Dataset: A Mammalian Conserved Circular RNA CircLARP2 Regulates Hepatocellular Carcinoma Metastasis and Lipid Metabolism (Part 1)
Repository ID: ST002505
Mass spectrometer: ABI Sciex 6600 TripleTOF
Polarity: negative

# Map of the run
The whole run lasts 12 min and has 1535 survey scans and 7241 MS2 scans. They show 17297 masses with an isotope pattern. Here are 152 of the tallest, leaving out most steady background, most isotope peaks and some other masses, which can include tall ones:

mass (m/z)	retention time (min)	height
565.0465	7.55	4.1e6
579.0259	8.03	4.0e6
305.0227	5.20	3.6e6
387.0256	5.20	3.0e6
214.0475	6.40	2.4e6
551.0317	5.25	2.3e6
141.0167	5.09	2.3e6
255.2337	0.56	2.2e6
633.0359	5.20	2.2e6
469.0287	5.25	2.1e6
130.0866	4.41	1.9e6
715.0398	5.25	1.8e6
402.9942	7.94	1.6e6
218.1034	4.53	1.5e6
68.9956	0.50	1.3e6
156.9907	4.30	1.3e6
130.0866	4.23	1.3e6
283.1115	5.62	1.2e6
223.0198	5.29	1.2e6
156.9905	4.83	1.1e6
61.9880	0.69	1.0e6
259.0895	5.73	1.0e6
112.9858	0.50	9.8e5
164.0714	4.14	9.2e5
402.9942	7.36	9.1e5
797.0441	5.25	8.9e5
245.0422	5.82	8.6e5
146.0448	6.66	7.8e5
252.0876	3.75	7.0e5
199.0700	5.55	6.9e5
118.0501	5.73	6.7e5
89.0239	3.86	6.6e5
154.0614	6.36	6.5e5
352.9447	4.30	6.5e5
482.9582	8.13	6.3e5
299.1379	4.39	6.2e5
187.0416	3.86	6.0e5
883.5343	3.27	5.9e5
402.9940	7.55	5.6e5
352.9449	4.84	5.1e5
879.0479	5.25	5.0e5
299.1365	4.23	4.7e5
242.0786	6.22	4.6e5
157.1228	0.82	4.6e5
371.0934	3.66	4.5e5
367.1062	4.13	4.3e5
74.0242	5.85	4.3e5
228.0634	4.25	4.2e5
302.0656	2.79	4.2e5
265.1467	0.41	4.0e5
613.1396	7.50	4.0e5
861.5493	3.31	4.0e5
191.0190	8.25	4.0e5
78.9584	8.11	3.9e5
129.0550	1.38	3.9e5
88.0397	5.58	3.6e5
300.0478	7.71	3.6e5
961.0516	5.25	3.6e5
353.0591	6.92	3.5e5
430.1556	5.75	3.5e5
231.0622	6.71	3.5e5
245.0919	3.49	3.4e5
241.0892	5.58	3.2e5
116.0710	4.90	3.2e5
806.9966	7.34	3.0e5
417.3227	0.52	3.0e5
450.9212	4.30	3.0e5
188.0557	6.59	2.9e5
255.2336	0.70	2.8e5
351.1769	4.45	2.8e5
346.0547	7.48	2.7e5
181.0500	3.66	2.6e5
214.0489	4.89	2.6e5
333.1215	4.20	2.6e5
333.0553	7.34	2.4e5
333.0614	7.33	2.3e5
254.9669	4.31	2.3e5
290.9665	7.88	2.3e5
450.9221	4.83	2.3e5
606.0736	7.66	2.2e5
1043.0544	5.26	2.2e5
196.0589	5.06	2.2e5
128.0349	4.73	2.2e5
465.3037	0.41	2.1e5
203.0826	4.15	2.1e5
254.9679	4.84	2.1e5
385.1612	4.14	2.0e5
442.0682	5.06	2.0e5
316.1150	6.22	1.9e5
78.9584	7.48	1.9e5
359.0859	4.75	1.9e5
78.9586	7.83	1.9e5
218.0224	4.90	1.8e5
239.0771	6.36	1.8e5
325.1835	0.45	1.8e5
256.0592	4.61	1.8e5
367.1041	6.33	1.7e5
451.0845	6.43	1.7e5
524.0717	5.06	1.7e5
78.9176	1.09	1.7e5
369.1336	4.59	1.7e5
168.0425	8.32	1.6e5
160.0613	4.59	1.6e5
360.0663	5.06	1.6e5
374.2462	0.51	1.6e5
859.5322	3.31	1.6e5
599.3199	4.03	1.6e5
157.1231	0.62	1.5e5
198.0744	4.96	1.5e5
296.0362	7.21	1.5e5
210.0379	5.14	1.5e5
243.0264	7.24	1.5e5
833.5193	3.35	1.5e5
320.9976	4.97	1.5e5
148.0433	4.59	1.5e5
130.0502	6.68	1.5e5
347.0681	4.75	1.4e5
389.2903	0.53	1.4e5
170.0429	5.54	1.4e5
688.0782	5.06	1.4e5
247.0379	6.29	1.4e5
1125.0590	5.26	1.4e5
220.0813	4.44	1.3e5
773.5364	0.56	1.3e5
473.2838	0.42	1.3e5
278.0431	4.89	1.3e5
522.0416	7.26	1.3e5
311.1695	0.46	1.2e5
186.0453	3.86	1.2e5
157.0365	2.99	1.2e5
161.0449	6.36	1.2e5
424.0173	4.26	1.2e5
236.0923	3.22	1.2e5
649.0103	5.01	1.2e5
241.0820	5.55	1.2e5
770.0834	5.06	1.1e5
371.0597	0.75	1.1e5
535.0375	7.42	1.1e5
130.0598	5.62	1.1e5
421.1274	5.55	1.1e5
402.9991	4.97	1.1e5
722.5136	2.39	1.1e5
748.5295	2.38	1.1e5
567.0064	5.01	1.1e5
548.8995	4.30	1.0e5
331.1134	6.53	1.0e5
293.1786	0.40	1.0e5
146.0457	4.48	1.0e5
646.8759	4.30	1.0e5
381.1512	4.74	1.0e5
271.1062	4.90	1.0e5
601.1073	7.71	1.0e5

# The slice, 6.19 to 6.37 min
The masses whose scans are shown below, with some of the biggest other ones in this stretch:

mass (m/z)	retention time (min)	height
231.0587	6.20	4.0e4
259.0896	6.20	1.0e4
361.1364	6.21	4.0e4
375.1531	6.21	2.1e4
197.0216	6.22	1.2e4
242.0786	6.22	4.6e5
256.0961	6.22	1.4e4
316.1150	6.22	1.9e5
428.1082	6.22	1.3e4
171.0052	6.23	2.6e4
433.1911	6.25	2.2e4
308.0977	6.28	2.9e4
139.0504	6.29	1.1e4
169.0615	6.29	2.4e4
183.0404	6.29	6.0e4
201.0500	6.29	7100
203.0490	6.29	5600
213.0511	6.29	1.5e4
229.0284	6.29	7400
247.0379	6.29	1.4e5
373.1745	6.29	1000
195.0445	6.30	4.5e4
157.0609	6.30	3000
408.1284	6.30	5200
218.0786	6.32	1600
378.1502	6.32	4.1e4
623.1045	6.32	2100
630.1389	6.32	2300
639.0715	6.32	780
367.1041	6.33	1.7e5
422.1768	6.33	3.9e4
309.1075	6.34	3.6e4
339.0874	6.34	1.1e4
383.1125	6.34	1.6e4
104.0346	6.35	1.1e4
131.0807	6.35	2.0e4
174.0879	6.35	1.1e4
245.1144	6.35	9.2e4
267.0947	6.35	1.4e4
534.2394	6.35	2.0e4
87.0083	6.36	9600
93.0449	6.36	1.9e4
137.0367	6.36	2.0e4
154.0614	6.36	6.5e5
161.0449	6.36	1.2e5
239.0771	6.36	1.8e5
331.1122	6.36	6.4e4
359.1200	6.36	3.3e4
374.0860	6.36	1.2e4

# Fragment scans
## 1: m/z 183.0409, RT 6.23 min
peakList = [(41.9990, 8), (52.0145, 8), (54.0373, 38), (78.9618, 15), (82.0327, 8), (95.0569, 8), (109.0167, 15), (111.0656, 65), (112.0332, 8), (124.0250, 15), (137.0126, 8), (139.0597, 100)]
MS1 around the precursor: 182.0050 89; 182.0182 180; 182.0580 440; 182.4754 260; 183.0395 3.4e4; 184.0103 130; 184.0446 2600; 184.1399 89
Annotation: Composition C7H7N2O4-; not identified further. A better scan would help confirm this. Much of the strong signal is not assigned to this ion.

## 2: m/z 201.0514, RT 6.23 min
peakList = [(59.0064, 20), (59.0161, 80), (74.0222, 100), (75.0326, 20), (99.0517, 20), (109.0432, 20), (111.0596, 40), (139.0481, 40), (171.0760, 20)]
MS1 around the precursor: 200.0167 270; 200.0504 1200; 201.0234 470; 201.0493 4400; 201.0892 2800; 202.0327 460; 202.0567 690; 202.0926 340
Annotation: Composition C7H9N2O5-; not identified further. This ion alone may not settle the call. Much of the strong signal is not assigned to this ion.

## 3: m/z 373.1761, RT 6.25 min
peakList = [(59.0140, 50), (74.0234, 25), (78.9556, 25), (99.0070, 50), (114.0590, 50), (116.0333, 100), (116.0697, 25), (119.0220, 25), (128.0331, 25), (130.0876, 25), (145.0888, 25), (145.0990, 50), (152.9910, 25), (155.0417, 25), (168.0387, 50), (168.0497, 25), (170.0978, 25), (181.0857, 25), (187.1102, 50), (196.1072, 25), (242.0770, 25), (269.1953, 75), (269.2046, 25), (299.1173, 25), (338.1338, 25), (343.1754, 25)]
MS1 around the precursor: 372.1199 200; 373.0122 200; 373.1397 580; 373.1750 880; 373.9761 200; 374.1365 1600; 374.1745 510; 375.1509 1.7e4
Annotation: Best ion formula, uncertain: C20H25N2O5-. Much of the strong signal is not assigned to this ion. The spectrum may be mixed.

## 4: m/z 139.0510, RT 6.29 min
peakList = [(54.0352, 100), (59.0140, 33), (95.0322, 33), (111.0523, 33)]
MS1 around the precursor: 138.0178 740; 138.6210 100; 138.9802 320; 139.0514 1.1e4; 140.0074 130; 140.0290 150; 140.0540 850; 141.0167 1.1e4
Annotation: Likely formula C6H8N2O2 ([M-H]-, ion C6H7N2O2-). Estimated probability 0.85.
Candidates for C6H8N2O2 [M-H]-, with the chance of each: 3-amino-1,4-dimethylpyrrole-2,5-dione, CC1=C(N)C(=O)N(C)C1=O 0.07; 4,7-diazaspiro[2.5]octane-5,8-dione, O=C1CNC(=O)C2(CC2)N1 0.03; none of these 0.90
Assigned peaks: m/z 54.0352 C3H4N- (loss of C3H3NO2); m/z 59.0140 C2H3O2- (loss of C4H4N2)

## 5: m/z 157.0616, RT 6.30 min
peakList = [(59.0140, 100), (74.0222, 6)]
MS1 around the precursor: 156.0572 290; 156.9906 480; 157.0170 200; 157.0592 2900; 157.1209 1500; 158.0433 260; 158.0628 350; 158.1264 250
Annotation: Likely formula C6H10N2O3 ([M-H]-, ion C6H9N2O3-). Estimated probability 0.71.
Assigned peaks: m/z 59.0140 C2H3O2- (loss of C4H6N2O)

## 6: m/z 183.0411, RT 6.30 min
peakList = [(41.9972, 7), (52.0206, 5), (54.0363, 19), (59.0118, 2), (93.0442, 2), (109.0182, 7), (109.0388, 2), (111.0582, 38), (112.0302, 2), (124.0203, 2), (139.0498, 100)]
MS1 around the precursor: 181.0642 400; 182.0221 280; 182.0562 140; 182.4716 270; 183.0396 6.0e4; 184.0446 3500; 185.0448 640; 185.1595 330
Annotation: Likely formula C7H8N2O4 ([M-H]-, ion C7H7N2O4-). Estimated probability 0.88.
Assigned peaks: m/z 41.9972 CNO-; m/z 139.0498 C6H7N2O2- (loss of CO2)

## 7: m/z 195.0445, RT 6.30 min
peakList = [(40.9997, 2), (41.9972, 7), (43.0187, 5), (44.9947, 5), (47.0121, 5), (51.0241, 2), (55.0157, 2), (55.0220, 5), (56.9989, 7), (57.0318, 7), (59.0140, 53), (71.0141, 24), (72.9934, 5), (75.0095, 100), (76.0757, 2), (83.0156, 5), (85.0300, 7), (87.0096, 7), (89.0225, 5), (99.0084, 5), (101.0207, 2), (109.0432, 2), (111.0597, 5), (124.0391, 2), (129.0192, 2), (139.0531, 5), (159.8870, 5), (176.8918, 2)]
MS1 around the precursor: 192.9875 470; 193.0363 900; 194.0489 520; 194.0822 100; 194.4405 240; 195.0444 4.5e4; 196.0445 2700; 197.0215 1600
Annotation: Ranked ion formulas (unconfirmed): C5H11N2O4S- 0.53. Top candidate: [M-H]- of C5H12N2O4S. If C5H11N2O4S-: fragments: 99.0084 C4H3O3-, 87.0096 C3H3O3-, 85.0300 C4H5O2-, 75.0095 C2H3O3-, 72.9934 C2HO3-, 71.0141 C3H3O2-, 59.0140 C2H3O2-, 56.9989 C2HO2-, 43.0187 C2H3O-, 41.9972 CNO-.

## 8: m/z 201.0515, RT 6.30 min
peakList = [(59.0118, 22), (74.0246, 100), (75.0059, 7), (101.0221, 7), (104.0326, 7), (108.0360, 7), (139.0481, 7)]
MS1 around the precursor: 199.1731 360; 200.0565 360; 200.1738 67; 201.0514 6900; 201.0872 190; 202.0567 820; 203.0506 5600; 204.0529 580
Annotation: Composition C7H9N2O5-; not identified further. This ion alone may not settle the call. Estimated probability 0.94.
Assigned peaks: m/z 74.0246 C2H4NO2-

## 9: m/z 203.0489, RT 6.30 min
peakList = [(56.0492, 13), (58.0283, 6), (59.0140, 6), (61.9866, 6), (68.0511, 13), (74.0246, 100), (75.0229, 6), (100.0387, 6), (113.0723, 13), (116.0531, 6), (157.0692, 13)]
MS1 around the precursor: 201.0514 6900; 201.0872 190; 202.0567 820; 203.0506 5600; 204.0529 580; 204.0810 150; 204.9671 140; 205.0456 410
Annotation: Likely formula C7H12N2O3S ([M-H]-, ion C7H11N2O3S-). Estimated probability 0.94.
Candidates for C7H12N2O3S [M-H]-, with the chance of each: O=C(O)CNC(=O)C1CCSCN1 (in silico) 0.13; 2-[(2-methyl-1,3-thiazolidine-4-carbonyl)amino]acetic acid, CC1NC(C(=O)NCC(=O)O)CS1 0.06; none of these 0.81
Assigned peaks: m/z 56.0492 C3H6N-; m/z 59.0140 C2H3O2-; m/z 68.0511 C4H6N-; m/z 74.0246 C2H4NO2-; m/z 113.0723 C5H9N2O- (loss of C2H2O2S); m/z 116.0531 C5H10NS- (loss of C2HNO3)

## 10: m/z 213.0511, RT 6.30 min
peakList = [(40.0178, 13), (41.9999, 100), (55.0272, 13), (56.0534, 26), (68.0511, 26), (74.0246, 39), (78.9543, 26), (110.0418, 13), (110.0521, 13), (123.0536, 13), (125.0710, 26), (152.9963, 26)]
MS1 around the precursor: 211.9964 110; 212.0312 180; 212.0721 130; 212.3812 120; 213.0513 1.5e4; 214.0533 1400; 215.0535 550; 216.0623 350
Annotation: Best ion formula, uncertain: C8H9N2O5-.

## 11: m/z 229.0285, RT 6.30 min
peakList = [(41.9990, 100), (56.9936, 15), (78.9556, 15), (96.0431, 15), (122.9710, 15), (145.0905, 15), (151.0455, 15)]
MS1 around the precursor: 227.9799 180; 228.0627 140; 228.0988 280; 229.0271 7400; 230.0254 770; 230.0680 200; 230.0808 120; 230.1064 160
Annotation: Composition C8H9N2O4S-; not identified further. This ion alone may not settle the call. Estimated probability 0.94.
Assigned peaks: m/z 41.9990 CNO-

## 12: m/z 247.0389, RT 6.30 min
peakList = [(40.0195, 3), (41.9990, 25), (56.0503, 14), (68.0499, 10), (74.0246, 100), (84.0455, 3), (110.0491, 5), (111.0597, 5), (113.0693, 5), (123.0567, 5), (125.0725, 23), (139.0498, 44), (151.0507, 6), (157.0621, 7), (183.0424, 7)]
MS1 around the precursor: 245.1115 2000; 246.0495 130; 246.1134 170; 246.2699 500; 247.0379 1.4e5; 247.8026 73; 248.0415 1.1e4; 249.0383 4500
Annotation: Likely formula C8H12N2O5S ([M-H]-, ion C8H11N2O5S-). Estimated probability 0.99.
Assigned peaks: m/z 41.9990 CNO-; m/z 56.0503 C3H6N-; m/z 68.0499 C4H6N-; m/z 74.0246 C2H4NO2-; m/z 123.0567 C6H7N2O-; m/z 125.0725 C6H9N2O-; m/z 139.0498 C6H7N2O2-; m/z 151.0507 C7H7N2O2- (loss of CH4O3S); m/z 157.0621 C6H9N2O3- (loss of C2H2O2S)

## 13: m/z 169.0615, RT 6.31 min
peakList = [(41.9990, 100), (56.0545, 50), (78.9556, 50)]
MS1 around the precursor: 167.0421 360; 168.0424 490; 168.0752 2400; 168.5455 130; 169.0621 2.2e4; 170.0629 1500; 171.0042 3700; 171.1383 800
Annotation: Best ion formula, uncertain: C7H9N2O3-. Estimated probability 0.52.
Candidates for C7H10N2O3 [M-H]-, with the chance of each: 3-(1-methyl-5-oxo-4H-imidazol-4-yl)propanoic acid, CN1C=NC(CCC(=O)O)C1=O 0.14; none of these 0.86
Assigned peaks: m/z 41.9990 CNO-

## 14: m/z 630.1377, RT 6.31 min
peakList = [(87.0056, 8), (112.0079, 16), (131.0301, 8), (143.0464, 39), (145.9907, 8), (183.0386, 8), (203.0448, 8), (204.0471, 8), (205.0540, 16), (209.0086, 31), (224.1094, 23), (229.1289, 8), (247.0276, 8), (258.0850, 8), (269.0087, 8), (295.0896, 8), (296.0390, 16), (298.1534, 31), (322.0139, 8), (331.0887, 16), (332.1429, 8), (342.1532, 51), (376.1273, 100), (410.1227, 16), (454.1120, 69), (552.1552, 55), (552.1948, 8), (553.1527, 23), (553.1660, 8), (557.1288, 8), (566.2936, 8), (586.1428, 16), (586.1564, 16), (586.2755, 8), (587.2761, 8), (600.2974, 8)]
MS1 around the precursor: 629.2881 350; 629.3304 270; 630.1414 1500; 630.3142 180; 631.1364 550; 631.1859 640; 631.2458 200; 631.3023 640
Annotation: Ranked ion formulas (unconfirmed): C29H29NO13P- 0.24.

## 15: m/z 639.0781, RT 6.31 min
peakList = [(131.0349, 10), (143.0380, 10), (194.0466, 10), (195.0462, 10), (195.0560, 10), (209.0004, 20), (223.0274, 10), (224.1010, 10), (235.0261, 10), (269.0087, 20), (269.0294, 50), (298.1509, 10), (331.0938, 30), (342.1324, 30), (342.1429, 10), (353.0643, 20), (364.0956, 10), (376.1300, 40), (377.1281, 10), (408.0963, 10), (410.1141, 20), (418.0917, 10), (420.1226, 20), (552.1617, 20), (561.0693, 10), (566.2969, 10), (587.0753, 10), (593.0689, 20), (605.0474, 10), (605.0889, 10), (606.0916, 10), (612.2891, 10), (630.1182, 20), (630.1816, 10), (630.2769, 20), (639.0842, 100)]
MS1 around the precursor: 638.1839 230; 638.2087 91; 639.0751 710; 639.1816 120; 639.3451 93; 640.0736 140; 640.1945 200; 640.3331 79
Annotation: Losses from the precursor: H2S to 605.0889, CH2O2 to 593.0689.

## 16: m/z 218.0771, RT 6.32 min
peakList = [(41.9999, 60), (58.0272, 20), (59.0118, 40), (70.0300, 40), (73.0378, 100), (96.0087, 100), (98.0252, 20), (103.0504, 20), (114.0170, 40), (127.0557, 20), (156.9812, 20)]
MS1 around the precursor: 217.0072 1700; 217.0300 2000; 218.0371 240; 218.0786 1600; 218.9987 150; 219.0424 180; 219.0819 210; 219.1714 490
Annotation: Best ion formula, uncertain: C7H12N3O5-.

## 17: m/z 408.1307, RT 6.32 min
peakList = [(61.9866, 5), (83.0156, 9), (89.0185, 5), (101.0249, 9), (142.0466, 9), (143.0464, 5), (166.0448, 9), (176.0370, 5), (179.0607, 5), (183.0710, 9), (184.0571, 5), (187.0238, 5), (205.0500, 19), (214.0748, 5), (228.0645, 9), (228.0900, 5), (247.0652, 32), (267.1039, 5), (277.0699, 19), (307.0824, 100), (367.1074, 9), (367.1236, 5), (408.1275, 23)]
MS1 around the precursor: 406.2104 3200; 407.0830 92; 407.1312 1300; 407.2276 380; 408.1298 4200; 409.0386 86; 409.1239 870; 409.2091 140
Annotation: Losses from the precursor: C8H13NO5 to 205.0500. By mass alone: 101.0249 C4H5O3-.

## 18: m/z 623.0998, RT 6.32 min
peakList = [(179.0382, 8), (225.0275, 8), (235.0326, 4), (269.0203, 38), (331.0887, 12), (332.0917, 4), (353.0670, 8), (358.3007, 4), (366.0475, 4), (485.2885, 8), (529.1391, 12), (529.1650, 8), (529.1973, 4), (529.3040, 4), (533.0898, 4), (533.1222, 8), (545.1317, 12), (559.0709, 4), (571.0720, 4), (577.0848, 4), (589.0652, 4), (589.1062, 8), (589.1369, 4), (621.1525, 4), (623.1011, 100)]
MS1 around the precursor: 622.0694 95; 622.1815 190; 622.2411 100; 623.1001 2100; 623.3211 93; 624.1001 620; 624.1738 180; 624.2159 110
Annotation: Ranked ion formulas (unconfirmed): C17H29N4O17P2- 0.42.

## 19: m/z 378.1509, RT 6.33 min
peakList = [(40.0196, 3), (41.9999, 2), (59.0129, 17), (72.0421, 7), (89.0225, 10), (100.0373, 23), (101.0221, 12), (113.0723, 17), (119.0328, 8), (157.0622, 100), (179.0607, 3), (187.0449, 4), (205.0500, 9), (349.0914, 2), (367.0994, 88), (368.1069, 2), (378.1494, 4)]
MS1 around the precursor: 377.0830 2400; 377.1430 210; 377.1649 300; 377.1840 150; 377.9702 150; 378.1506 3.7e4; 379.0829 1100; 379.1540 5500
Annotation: Best ion formula, uncertain: C14H24N3O9-. Estimated probability 0.69.
Candidates for C14H25N3O9 [M-H]-, with the chance of each: CC(=O)NC1C(OCC(N)C(=O)NC(C)C(=O)O)OC(CO)C(O)C1O (in silico) 0.09; CC(=O)NC1C(OCC(NC(=O)C(C)N)C(=O)O)OC(CO)C(O)C1O (in silico) 0.04; none of these 0.87
Assigned peaks: m/z 59.0129 C2H3O2-; m/z 113.0723 C5H9N2O-; m/z 157.0622 C6H9N2O3-; m/z 187.0449 C4H11O8-; m/z 205.0500 C11H9O4-; m/z 378.1494 precursor

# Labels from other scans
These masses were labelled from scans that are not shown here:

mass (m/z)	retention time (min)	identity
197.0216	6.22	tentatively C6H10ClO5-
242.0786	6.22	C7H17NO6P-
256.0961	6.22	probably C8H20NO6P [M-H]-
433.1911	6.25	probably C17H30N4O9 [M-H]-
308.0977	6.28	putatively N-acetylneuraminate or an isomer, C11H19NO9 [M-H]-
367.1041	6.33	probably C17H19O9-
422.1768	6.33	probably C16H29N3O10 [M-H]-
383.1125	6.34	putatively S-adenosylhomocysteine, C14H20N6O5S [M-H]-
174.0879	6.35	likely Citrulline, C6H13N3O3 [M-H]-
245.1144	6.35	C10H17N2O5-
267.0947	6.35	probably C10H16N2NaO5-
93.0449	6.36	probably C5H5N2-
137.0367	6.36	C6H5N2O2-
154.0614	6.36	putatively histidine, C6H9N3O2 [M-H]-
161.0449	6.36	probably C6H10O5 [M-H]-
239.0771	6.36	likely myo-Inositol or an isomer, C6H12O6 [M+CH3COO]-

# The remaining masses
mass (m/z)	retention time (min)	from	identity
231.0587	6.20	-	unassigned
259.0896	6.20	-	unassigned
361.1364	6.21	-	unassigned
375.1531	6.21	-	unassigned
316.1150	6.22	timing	probably [M+CH3COO]- of the molecule that gives 256.0961 (C8H20NO6P)
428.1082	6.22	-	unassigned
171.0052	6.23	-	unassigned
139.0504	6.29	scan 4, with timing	C6H7N2O2-, probably an in-source fragment of the molecule that gives 247.0379 (C8H12N2O5S)
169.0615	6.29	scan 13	tentatively C7H9N2O3-
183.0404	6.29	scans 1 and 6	probably C7H8N2O4 [M-H]-
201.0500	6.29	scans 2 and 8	probably C7H9N2O5- (the spectrum may be mixed)
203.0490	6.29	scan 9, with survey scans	probably an isotope peak of 201.0500, and not the ion that its scan alone suggests
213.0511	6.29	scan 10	tentatively C8H9N2O5-
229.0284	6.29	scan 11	probably C8H9N2O4S-
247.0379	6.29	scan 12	probably C8H12N2O5S [M-H]-
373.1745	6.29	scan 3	tentatively C20H25N2O5- (the spectrum may be mixed)
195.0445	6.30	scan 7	unassigned
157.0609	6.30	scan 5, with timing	C6H9N2O3-, probably an in-source fragment of the molecule that gives 378.1502 (tentatively C14H24N3O9-)
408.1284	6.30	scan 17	unassigned
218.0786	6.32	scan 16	tentatively C7H12N3O5-
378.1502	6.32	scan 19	tentatively C14H24N3O9-
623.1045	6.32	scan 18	unassigned
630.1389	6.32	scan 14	unassigned
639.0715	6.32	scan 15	unassigned
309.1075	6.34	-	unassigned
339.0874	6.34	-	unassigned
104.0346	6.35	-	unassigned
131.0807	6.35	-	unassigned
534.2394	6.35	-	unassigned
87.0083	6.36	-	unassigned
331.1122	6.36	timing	probably [2M+Na-2H]- of the molecule that gives 154.0614 (putatively histidine)
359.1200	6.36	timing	probably [2M-H]- of the molecule that gives 239.0771 (likely myo-Inositol or an isomer)
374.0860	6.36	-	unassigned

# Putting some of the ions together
- At 6.22 min, 2 masses probably come from one molecule, C8H20NO6P: 256.0961 [M-H]- and 316.1150 [M+CH3COO]-.
- At 6.29 min, 2 masses probably come from one molecule, C8H12N2O5S: 247.0379 [M-H]- and 139.0504 fragment.
- At 6.36 min, 2 masses probably come from one molecule, putatively histidine (C6H9N3O2): 154.0614 [M-H]- and 331.1122 [2M+Na-2H]-.
- At 6.36 min, 2 masses probably come from one molecule, likely myo-Inositol or an isomer (C6H12O6): 239.0771 [M+CH3COO]- and 359.1200 [2M-H]-.